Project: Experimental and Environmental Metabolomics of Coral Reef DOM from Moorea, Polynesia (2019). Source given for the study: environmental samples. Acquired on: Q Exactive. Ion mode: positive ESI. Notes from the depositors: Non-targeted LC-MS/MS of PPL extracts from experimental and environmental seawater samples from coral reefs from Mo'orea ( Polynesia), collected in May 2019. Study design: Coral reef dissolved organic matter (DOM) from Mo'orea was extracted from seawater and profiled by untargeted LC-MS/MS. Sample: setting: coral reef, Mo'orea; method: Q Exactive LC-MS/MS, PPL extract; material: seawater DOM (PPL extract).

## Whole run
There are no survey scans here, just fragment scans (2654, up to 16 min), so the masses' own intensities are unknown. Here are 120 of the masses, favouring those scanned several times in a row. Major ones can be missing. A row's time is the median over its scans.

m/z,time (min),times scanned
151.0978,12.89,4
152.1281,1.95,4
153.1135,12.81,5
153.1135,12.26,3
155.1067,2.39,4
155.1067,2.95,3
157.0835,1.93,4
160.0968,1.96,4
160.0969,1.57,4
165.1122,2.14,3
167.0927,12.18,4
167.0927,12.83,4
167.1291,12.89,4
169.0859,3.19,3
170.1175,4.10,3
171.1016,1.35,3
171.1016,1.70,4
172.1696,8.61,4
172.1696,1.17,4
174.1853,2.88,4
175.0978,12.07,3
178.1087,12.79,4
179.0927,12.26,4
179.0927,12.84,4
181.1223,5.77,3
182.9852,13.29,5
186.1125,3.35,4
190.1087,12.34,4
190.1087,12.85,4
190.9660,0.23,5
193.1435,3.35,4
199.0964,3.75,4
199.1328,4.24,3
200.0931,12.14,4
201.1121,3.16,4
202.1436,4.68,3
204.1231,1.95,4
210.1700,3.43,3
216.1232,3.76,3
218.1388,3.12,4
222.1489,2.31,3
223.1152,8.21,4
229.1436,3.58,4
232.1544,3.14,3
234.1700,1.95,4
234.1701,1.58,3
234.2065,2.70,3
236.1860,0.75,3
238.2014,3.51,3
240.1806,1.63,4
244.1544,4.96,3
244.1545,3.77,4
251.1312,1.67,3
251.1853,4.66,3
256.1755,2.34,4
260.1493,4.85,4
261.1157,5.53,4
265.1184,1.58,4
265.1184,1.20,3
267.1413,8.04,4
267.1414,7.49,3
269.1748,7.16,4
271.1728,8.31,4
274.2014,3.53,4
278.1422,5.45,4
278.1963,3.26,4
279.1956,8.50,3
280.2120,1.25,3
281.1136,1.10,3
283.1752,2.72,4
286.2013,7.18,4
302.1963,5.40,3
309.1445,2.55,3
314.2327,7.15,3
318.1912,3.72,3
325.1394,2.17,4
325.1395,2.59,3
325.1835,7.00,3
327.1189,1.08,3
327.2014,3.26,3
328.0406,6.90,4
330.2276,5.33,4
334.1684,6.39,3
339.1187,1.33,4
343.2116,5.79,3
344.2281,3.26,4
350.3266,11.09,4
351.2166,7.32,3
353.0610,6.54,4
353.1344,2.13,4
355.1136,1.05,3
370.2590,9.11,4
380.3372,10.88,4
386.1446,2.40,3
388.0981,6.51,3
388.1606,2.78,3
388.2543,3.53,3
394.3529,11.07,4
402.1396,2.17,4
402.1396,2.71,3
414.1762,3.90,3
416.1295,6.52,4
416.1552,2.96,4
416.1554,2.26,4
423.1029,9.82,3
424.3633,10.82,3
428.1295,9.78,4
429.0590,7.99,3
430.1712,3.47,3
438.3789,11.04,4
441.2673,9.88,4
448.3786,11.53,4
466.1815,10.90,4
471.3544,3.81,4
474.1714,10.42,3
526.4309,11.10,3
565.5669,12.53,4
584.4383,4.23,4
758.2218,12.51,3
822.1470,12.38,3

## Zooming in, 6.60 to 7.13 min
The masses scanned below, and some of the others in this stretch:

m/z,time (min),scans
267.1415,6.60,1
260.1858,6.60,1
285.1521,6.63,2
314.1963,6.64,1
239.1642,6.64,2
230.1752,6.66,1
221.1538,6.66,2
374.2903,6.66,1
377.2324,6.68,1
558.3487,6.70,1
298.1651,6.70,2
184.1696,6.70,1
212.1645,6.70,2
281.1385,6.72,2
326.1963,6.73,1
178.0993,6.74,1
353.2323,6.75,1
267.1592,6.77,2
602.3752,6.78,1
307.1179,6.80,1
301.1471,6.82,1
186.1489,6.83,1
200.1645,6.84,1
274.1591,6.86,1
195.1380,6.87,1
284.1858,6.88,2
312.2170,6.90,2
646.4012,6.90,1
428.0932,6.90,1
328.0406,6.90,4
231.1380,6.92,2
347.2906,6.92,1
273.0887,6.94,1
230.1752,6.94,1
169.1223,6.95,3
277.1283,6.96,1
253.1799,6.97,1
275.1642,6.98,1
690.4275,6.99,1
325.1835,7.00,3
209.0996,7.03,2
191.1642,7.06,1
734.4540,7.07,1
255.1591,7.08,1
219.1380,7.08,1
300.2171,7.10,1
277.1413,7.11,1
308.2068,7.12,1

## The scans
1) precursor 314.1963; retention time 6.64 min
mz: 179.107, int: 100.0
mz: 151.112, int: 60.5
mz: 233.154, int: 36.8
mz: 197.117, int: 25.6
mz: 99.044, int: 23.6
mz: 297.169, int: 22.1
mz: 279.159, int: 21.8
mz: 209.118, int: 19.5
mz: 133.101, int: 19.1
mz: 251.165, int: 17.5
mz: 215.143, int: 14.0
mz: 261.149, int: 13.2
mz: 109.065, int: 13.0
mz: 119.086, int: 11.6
Composition C16H28NO5+; not identified further.
Peaks: 99.044: C5H7O2+; 109.065: C7H9O+; 119.086: C9H11+; 151.112: C10H15O+; 179.107: C11H15O2+; 197.117: C11H17O3+; 209.118: C12H17O3+; 215.143: C15H19O+; 233.154: C15H21O2+; 251.165: C15H23O3+; 261.149: C16H21O3+; 279.159: C16H23O4+; 297.169: C16H25O5+

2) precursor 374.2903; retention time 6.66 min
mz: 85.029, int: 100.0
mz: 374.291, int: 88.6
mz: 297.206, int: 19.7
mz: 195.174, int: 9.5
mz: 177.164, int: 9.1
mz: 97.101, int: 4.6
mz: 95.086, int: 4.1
acylcarnitine; CAR 13:0;O; C20H39NO5; [M+H]+.
Peaks: 85.029: C4H5O2+; 95.086: C7H11+; 97.101: C7H13+; 177.164: C13H21+; 195.174: C13H23O+; 297.206: C17H29O4+; 374.291: C20H40NO5+ (precursor)

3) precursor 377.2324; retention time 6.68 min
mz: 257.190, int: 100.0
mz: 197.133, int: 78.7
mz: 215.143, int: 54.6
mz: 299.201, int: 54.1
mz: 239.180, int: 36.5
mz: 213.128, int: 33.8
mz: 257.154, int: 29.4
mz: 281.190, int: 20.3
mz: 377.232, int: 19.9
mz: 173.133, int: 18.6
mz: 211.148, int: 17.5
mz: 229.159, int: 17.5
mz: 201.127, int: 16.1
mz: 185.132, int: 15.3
Composition C22H33O5+; not identified further.
Peaks: 173.133: C13H17+; 185.132: C14H17+; 197.133: C15H17+; 201.127: C14H17O+; 211.148: C16H19+; 213.128: C15H17O+; 215.143: C15H19O+; 229.159: C16H21O+; 239.180: C18H23+; 257.154: C17H21O2+; 257.190: C18H25O+; 281.190: C20H25O+; 299.201: C20H27O2+; 377.232: C22H33O5+ (precursor)

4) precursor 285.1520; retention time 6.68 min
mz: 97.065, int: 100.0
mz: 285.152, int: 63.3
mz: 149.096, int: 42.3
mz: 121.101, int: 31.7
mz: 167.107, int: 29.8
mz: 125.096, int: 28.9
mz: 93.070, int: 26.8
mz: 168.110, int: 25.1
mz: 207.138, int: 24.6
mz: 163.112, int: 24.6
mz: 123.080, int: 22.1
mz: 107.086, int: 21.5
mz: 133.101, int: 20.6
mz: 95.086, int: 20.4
Likely formula C15H24O3S ([M+H]+, ion C15H25O3S+). This scan alone may not settle the call.
Peaks: 93.070: C7H9+; 95.086: C7H11+; 97.065: C6H9O+; 107.086: C8H11+; 125.096: C8H13O+; 163.112: C11H15O+; 167.107: C10H15O2+; 207.138: C13H19O2+; 285.152: C15H25O3S+ (precursor)

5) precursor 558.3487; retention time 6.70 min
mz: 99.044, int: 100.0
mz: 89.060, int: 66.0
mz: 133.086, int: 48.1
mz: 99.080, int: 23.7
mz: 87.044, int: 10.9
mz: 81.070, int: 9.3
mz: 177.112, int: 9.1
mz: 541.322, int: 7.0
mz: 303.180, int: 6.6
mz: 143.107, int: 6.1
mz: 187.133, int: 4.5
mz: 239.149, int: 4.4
Likely formula C25H48O12 ([M+NH4]+, ion C25H52NO12+).
Peaks: 81.070: C6H9+; 87.044: C4H7O2+; 89.060: C4H9O2+; 99.044: C5H7O2+; 99.080: C6H11O+; 143.107: C8H15O2+; 177.112: C8H17O4+; 187.133: C10H19O3+; 239.149: C10H23O6+; 303.180: C15H27O6+; 541.322: C25H49O12+

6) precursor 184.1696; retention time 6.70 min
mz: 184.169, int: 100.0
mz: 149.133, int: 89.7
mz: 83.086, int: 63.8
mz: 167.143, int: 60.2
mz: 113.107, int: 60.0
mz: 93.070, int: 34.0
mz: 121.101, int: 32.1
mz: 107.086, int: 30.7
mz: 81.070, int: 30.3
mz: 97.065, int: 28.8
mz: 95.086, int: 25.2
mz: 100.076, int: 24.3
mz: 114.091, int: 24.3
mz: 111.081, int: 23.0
Composition C11H22NO+; not identified further.
Peaks: 81.070: C6H9+; 83.086: C6H11+; 93.070: C7H9+; 95.086: C7H11+; 97.065: C6H9O+; 100.076: C5H10NO+; 107.086: C8H11+; 111.081: C7H11O+; 114.091: C6H12NO+; 149.133: C11H17+; 167.143: C11H19O+; 184.169: C11H22NO+ (precursor)
Possible structures for C11H23NO2 [M+H-H2O]+ (probability): 0.05 3-hydroxyundecanamide, CCCCCCCCC(O)CC(N)=O; 0.95 other

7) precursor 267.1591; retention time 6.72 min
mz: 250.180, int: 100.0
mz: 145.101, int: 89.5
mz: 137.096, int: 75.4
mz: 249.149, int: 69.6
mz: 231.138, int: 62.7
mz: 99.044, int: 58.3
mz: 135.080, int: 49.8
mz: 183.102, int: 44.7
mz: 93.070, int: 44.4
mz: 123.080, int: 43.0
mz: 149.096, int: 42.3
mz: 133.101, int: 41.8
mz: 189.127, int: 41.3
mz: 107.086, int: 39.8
Composition C15H23O4+; not identified further.
Peaks: 93.070: C7H9+; 99.044: C5H7O2+; 107.086: C8H11+; 135.080: C9H11O+; 137.096: C9H13O+; 145.101: C11H13+; 183.102: C10H15O3+; 189.127: C13H17O+; 231.138: C15H19O2+; 249.149: C15H21O3+

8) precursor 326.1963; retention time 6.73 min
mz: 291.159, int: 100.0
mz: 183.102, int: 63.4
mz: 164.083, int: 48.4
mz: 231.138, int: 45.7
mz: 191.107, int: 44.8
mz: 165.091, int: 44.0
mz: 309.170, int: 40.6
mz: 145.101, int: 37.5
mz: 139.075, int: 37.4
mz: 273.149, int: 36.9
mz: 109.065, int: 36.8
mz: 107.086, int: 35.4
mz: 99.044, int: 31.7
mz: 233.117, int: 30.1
Likely formula C17H24O5 ([M+NH4]+, ion C17H28NO5+).
Peaks: 99.044: C5H7O2+; 107.086: C8H11+; 109.065: C7H9O+; 139.075: C8H11O2+; 145.101: C11H13+; 164.083: C10H12O2+•; 165.091: C10H13O2+; 183.102: C10H15O3+; 191.107: C12H15O2+; 231.138: C15H19O2+; 233.117: C14H17O3+; 273.149: C17H21O3+; 291.159: C17H23O4+; 309.170: C17H25O5+

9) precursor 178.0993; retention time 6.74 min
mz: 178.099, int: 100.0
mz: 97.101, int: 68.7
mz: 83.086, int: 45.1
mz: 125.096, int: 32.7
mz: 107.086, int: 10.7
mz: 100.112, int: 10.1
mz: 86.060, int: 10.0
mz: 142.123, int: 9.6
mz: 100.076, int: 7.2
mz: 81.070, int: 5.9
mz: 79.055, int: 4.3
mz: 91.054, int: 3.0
[M+H]+ of C8H16ClNO; best candidate, uncertain: 8-chlorooctanamide, NC(=O)CCCCCCCCl.
Peaks: 79.055: C6H7+; 81.070: C6H9+; 83.086: C6H11+; 86.060: C4H8NO+; 97.101: C7H13+; 100.076: C5H10NO+; 100.112: C6H14N+; 142.123: C8H16NO+; 178.099: C8H17ClNO+ (precursor)
Possible structures for C8H16ClNO [M+H]+ (probability): 0.64 8-chlorooctanamide, NC(=O)CCCCCCCCl; 0.36 other

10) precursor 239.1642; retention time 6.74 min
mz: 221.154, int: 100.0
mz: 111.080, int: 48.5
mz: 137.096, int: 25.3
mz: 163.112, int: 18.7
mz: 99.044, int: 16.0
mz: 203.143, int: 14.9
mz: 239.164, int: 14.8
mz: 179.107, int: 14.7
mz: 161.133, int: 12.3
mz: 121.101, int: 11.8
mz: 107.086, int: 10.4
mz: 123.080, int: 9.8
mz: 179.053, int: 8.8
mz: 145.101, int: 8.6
Likely formula C14H22O3 ([M+H]+, ion C14H23O3+).
Peaks: 99.044: C5H7O2+; 107.086: C8H11+; 111.080: C7H11O+; 137.096: C9H13O+; 145.101: C11H13+; 161.133: C12H17+; 163.112: C11H15O+; 179.107: C11H15O2+; 203.143: C14H19O+; 221.154: C14H21O2+; 239.164: C14H23O3+ (precursor)

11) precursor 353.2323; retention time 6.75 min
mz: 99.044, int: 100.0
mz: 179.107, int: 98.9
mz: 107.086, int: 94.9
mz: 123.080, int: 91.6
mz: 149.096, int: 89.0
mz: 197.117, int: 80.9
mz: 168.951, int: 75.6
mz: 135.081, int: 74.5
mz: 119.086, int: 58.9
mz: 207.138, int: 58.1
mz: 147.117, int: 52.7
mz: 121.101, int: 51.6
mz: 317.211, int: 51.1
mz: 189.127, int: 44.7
Composition C20H33O5+; not identified further.
Peaks: 99.044: C5H7O2+; 107.086: C8H11+; 119.086: C9H11+; 135.081: C9H11O+; 147.117: C11H15+; 179.107: C11H15O2+; 189.127: C13H17O+; 197.117: C11H17O3+; 207.138: C13H19O2+; 317.211: C20H29O3+

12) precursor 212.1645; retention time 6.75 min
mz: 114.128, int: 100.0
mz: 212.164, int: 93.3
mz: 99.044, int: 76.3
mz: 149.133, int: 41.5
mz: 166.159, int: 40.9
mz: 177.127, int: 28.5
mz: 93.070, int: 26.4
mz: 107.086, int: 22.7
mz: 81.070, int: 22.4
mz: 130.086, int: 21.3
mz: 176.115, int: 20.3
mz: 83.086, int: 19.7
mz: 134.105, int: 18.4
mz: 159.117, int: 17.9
Composition C12H22NO2+; not identified further. This scan alone may not settle the call.
Peaks: 81.070: C6H9+; 83.086: C6H11+; 93.070: C7H9+; 99.044: C5H7O2+; 107.086: C8H11+; 114.128: C7H16N+; 130.086: C6H12NO2+; 149.133: C11H17+; 159.117: C12H15+; 166.159: C11H20N+; 177.127: C12H17O+; 212.164: C12H22NO2+ (precursor)

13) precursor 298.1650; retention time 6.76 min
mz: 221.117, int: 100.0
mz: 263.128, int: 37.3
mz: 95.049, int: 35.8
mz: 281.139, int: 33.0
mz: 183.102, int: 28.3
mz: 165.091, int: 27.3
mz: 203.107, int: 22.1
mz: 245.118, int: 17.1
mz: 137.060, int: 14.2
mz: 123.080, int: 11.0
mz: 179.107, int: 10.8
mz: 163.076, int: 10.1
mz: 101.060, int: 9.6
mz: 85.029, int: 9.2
Likely formula C15H20O5 ([M+NH4]+, ion C15H24NO5+).
Peaks: 85.029: C4H5O2+; 95.049: C6H7O+; 101.060: C5H9O2+; 137.060: C8H9O2+; 163.076: C10H11O2+; 165.091: C10H13O2+; 179.107: C11H15O2+; 183.102: C10H15O3+; 203.107: C13H15O2+; 221.117: C13H17O3+; 245.118: C15H17O3+; 263.128: C15H19O4+; 281.139: C15H21O5+

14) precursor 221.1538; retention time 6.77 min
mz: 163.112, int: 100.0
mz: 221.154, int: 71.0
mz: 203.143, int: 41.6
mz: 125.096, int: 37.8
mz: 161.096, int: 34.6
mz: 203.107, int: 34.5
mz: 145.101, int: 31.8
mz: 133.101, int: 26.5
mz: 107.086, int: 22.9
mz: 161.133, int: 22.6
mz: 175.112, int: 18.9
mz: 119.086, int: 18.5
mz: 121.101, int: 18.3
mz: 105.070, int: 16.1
Elutes with scan 10, and the two masses fit one molecule, C14H22O3, as [M+H]+ there and [M+H-H2O]+ here. That would make the ion C14H21O2+.
Peaks: 105.070: C8H9+; 107.086: C8H11+; 119.086: C9H11+; 125.096: C8H13O+; 145.101: C11H13+; 161.096: C11H13O+; 161.133: C12H17+; 163.112: C11H15O+; 175.112: C12H15O+; 203.143: C14H19O+; 221.154: C14H21O2+ (precursor)

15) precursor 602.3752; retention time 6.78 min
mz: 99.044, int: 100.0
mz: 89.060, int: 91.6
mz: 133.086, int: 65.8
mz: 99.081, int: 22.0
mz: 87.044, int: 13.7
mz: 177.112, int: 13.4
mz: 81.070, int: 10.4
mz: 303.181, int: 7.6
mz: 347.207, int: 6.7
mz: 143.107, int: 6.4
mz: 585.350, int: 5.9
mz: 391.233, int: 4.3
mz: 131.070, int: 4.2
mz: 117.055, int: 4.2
Likely formula C27H52O13 ([M+NH4]+, ion C27H56NO13+).
Peaks: 81.070: C6H9+; 87.044: C4H7O2+; 89.060: C4H9O2+; 99.044: C5H7O2+; 99.081: C6H11O+; 117.055: C5H9O3+; 131.070: C6H11O3+; 143.107: C8H15O2+; 177.112: C8H17O4+; 303.181: C15H27O6+; 585.350: C27H53O13+

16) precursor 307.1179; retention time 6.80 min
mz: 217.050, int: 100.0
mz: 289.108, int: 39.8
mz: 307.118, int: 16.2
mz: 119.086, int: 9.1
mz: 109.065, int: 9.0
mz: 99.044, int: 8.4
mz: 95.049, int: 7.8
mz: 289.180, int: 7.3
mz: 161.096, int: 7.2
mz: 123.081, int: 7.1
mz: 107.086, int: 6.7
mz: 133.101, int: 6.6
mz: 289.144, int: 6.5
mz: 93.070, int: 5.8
Composition C16H19O6+; not identified further.
Peaks: 93.070: C7H9+; 95.049: C6H7O+; 99.044: C5H7O2+; 107.086: C8H11+; 109.065: C7H9O+; 119.086: C9H11+; 161.096: C11H13O+; 217.050: C12H9O4+; 289.108: C16H17O5+; 307.118: C16H19O6+ (precursor)

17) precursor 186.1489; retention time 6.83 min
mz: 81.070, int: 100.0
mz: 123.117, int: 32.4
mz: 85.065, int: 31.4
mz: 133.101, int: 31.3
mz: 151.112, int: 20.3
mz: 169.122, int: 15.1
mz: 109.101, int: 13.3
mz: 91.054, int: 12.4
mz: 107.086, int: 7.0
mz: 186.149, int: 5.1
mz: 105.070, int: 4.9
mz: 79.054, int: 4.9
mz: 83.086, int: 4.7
Composition C10H20NO2+; not identified further.
Peaks: 79.054: C6H7+; 81.070: C6H9+; 83.086: C6H11+; 85.065: C5H9O+; 91.054: C7H7+; 105.070: C8H9+; 107.086: C8H11+; 109.101: C8H13+; 123.117: C9H15+; 151.112: C10H15O+; 169.122: C10H17O2+; 186.149: C10H20NO2+ (precursor)

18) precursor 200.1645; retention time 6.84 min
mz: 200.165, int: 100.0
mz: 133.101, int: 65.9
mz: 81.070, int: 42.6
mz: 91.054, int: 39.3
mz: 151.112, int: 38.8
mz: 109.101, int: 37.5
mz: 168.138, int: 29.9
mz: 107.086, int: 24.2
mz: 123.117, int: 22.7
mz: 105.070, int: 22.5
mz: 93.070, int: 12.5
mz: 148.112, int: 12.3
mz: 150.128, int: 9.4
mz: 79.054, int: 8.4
Composition C11H22NO2+; not identified further.
Peaks: 79.054: C6H7+; 81.070: C6H9+; 91.054: C7H7+; 93.070: C7H9+; 105.070: C8H9+; 107.086: C8H11+; 109.101: C8H13+; 123.117: C9H15+; 148.112: C10H14N+; 150.128: C10H16N+; 151.112: C10H15O+; 168.138: C10H18NO+; 200.165: C11H22NO2+ (precursor)

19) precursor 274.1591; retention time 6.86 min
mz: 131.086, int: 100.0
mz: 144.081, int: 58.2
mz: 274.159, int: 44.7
Likely formula C20H19N ([M+H]+, ion C20H20N+).
Peaks: 131.086: C10H11+; 144.081: C10H10N+; 274.159: C20H20N+ (precursor)

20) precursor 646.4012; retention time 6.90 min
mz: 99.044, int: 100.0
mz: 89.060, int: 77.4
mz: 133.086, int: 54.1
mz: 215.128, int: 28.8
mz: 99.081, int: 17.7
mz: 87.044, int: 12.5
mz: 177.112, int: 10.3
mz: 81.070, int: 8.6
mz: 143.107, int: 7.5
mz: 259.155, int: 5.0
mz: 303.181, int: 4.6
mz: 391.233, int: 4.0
Likely formula C29H56O14 ([M+NH4]+, ion C29H60NO14+). Class: Carboxylic acids and derivatives.
Peaks: 81.070: C6H9+; 87.044: C4H7O2+; 89.060: C4H9O2+; 99.044: C5H7O2+; 99.081: C6H11O+; 143.107: C8H15O2+; 177.112: C8H17O4+; 215.128: C11H19O4+; 259.155: C13H23O5+; 303.181: C15H27O6+
Possible structures for C29H56O14 [M+NH4]+ (probability): 0.21 C#CCOCCOCCOCCOCCOCCOCCOCCOCCOCCOCCOCCOCCOCCO; 0.79 other

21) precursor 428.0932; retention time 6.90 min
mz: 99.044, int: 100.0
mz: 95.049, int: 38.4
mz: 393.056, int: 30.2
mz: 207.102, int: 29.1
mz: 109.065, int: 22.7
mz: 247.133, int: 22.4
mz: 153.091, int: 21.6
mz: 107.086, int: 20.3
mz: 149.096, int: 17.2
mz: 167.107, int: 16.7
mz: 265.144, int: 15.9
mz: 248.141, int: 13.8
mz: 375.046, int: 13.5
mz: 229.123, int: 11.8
Losses from the precursor: H2O + NH3 to 393.056. Small ions: 167.107 C10H15O2+, 153.091 C9H13O2+, 109.065 C7H9O+, 107.086 C8H11+, 99.044 C5H7O2+, 95.049 C6H7O+. Formula candidates: C19H23ClNO6S+, score 0.16. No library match.

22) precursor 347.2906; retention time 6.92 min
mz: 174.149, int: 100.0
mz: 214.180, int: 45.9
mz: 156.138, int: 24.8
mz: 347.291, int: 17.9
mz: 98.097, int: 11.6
Composition C18H39N2O4+; not identified further.
Peaks: 98.097: C6H12N+; 156.138: C9H18NO+; 174.149: C9H20NO2+; 214.180: C12H24NO2+; 347.291: C18H39N2O4+ (precursor)

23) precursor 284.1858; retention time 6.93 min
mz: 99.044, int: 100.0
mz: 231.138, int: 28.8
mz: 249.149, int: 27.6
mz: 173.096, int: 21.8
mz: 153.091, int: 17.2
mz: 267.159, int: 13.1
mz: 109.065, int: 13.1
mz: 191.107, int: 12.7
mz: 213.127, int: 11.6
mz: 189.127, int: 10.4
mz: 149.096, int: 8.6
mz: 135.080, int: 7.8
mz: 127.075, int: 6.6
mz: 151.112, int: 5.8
Likely formula C15H22O4 ([M+NH4]+, ion C15H26NO4+).
Peaks: 99.044: C5H7O2+; 109.065: C7H9O+; 127.075: C7H11O2+; 135.080: C9H11O+; 151.112: C10H15O+; 153.091: C9H13O2+; 173.096: C12H13O+; 189.127: C13H17O+; 191.107: C12H15O2+; 213.127: C15H17O+; 231.138: C15H19O2+; 249.149: C15H21O3+; 267.159: C15H23O4+

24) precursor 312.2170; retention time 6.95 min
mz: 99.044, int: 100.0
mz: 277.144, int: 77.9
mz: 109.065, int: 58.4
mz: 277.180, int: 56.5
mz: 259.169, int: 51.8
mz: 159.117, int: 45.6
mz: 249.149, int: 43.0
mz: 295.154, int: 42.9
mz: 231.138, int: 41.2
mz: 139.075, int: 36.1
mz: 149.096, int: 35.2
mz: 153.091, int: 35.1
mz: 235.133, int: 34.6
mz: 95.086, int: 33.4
Likely formula C17H26O4 ([M+NH4]+, ion C17H30NO4+).
Peaks: 95.086: C7H11+; 99.044: C5H7O2+; 109.065: C7H9O+; 139.075: C8H11O2+; 153.091: C9H13O2+; 159.117: C12H15+; 231.138: C15H19O2+; 235.133: C14H19O3+; 249.149: C15H21O3+; 259.169: C17H23O2+; 277.180: C17H25O3+

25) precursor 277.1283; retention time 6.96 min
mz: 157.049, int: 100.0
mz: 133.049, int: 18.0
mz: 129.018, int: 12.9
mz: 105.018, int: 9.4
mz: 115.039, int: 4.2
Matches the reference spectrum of Triethyl citrate. Formula C12H20O7, ion [M+H]+, structure CCOC(=O)CC(O)(CC(=O)OCC)C(=O)OCC.
Peaks: 105.018: C3H5O4+; 115.039: C5H7O3+; 129.018: C5H5O4+; 133.049: C5H9O4+; 157.049: C7H9O4+

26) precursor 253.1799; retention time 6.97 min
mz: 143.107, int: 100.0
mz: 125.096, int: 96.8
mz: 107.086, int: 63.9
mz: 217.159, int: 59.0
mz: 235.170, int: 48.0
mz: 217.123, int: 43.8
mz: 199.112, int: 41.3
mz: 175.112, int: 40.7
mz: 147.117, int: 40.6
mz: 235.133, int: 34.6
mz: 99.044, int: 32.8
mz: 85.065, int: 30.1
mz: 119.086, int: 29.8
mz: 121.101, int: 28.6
Composition C15H25O3+; not identified further.
Peaks: 85.065: C5H9O+; 99.044: C5H7O2+; 107.086: C8H11+; 119.086: C9H11+; 125.096: C8H13O+; 143.107: C8H15O2+; 147.117: C11H15+; 175.112: C12H15O+; 217.159: C15H21O+; 235.170: C15H23O2+

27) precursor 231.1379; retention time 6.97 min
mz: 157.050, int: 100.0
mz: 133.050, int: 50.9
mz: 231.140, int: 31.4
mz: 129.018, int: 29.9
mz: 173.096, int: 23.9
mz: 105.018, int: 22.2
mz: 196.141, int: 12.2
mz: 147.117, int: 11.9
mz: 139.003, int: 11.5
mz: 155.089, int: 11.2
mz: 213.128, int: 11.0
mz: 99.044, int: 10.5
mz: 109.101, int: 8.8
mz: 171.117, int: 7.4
Elutes with scan 23, and the two masses fit one molecule, C15H22O4, as [M+NH4]+ there and [M+H-2H2O]+ here. The ion is then C15H19O2+.

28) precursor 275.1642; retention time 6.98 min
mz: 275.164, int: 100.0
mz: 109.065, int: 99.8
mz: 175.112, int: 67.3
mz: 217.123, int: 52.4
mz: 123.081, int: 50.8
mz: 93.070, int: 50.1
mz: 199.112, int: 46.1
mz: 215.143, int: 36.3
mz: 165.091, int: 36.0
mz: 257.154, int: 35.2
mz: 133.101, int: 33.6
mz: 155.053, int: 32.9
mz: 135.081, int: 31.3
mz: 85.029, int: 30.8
Composition C17H23O3+; not identified further.
Peaks: 85.029: C4H5O2+; 93.070: C7H9+; 109.065: C7H9O+; 135.081: C9H11O+; 165.091: C10H13O2+; 175.112: C12H15O+; 199.112: C14H15O+; 215.143: C15H19O+; 217.123: C14H17O2+; 257.154: C17H21O2+; 275.164: C17H23O3+ (precursor)

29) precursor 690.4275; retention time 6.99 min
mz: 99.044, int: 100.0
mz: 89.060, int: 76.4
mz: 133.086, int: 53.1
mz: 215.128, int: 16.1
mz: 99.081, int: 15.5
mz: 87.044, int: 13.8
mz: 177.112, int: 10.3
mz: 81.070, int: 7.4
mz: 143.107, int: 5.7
Likely formula C31H60O15 ([M+NH4]+, ion C31H64NO15+). Class: Organooxygen compounds.
Peaks: 81.070: C6H9+; 87.044: C4H7O2+; 89.060: C4H9O2+; 99.044: C5H7O2+; 99.081: C6H11O+; 143.107: C8H15O2+; 177.112: C8H17O4+; 215.128: C11H19O4+
Possible structures for C31H60O15 [M+NH4]+ (probability): 0.19 C#CCOCCOCCOCCOCCOCCOCCOCCOCCOCCOCCOCCOCCOCCOCCO; 0.06 C=CC(=O)OCCOCCOCCOCCOCCOCCOCCOCCOCCOCCOCCOCCOCCOCC; 0.75 other

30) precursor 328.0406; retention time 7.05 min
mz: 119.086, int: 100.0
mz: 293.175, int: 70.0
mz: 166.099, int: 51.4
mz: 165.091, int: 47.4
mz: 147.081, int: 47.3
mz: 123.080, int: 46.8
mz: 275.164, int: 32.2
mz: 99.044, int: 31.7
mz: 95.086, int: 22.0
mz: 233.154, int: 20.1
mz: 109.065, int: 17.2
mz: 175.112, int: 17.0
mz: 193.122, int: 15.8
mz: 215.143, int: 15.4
Small ions: 119.086 C9H11+, 109.065 C7H9O+, 99.044 C5H7O2+, 95.086 C7H11+. No confident formula. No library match.

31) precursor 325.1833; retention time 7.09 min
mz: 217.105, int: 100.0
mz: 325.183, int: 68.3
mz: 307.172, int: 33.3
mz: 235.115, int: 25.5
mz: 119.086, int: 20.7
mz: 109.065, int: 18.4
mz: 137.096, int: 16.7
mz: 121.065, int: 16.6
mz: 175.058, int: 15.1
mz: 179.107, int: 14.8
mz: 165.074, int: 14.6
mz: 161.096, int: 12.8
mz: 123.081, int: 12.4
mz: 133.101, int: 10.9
Best ion formula, uncertain: C18H29O3S+. The call may need more than this one scan.
Peaks: 109.065: C7H9O+; 119.086: C9H11+; 121.065: C8H9O+; 137.096: C9H13O+; 161.096: C11H13O+; 165.074: C10H13S+; 175.058: C11H11S+; 179.107: C11H15O2+; 235.115: C14H19OS+; 307.172: C18H27O2S+; 325.183: C18H29O3S+ (precursor)

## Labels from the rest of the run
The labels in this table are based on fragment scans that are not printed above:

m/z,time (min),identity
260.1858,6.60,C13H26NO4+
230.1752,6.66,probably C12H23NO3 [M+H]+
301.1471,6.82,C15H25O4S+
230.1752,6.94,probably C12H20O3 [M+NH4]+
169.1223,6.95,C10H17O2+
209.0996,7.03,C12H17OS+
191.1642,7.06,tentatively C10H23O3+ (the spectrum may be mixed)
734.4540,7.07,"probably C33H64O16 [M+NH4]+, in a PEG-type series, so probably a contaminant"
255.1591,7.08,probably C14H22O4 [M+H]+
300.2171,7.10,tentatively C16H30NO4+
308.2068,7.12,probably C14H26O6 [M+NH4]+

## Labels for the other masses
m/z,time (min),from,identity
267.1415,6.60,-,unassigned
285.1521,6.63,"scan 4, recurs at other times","probably C15H24O3S [M+H]+ (perhaps background, or a peak's tail)"
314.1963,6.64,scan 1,C16H28NO5+
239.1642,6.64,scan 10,probably C14H22O3 [M+H]+
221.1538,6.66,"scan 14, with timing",probably [M+H-H2O]+ of the molecule that gives 239.1642 (C14H22O3)
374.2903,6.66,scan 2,"CAR 13:0;O, C20H39NO5 [M+H]+"
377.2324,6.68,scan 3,C22H33O5+
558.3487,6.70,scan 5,"probably C25H48O12 [M+NH4]+, in a PEG-type series, so probably a contaminant"
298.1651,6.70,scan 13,probably C15H20O5 [M+NH4]+
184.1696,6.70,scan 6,C11H22NO+
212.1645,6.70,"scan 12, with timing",probably [M+H-H2O]+ of the molecule that gives 230.1752 (C12H23NO3)
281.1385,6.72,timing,probably [M+H]+ of the molecule that gives 298.1651 (C15H20O5)
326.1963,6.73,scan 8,probably C17H24O5 [M+NH4]+
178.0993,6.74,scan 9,"tentatively 8-chlorooctanamide, C8H16ClNO [M+H]+"
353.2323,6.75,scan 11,C20H33O5+
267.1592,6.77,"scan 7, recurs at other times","C15H23O4+ (perhaps background, or a peak's tail)"
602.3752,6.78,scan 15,"probably C27H52O13 [M+NH4]+, in a PEG-type series, so probably a contaminant"
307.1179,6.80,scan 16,C16H19O6+
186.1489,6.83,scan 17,C10H20NO2+
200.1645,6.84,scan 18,C11H22NO2+
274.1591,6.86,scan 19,probably C20H19N [M+H]+
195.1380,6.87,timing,probably [M+H-H2O]+ of the molecule that gives 230.1752 (C12H20O3)
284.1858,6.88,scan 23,probably C15H22O4 [M+NH4]+
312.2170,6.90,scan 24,probably C17H26O4 [M+NH4]+
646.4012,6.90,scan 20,"probably C29H56O14 [M+NH4]+, in a PEG-type series, so probably a contaminant"
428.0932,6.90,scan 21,unassigned
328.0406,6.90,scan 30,unassigned
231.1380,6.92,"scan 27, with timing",probably [M+H-2H2O]+ of the molecule that gives 284.1858 (C15H22O4)
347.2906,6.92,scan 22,C18H39N2O4+
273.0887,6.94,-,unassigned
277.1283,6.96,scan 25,"putatively Triethyl citrate, C12H20O7 [M+H]+, usually a lab contaminant"
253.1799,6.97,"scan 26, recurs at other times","C15H25O3+ (perhaps background, or a peak's tail)"
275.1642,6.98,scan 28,C17H23O3+
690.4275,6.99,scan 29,"probably C31H60O15 [M+NH4]+, in a PEG-type series, so probably a contaminant"
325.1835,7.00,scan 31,tentatively C18H29O3S+
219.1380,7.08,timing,probably [M+H-2H2O]+ of the molecule that gives 255.1591 (C14H22O4)
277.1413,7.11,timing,probably [M+Na]+ of the molecule that gives 255.1591 (C14H22O4)

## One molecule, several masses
- At 6.64 min, 2 masses probably come from one molecule, C14H22O3: 239.1642 [M+H]+ and 221.1538 [M+H-H2O]+.
- At 6.66 min, 2 masses probably come from one molecule, C12H23NO3: 230.1752 [M+H]+ and 212.1645 [M+H-H2O]+.
- At 6.70 min, 2 masses probably come from one molecule, C15H20O5: 298.1651 [M+NH4]+ and 281.1385 [M+H]+.
- At 6.88 min, 2 masses probably come from one molecule, C15H22O4: 284.1858 [M+NH4]+ and 231.1380 [M+H-2H2O]+.
- At 6.94 min, 2 masses probably come from one molecule, C12H20O3: 230.1752 [M+NH4]+ and 195.1380 [M+H-H2O]+.
- At 7.08 min, 3 masses probably come from one molecule, C14H22O4: 255.1591 [M+H]+, 277.1413 [M+Na]+ and 219.1380 [M+H-2H2O]+.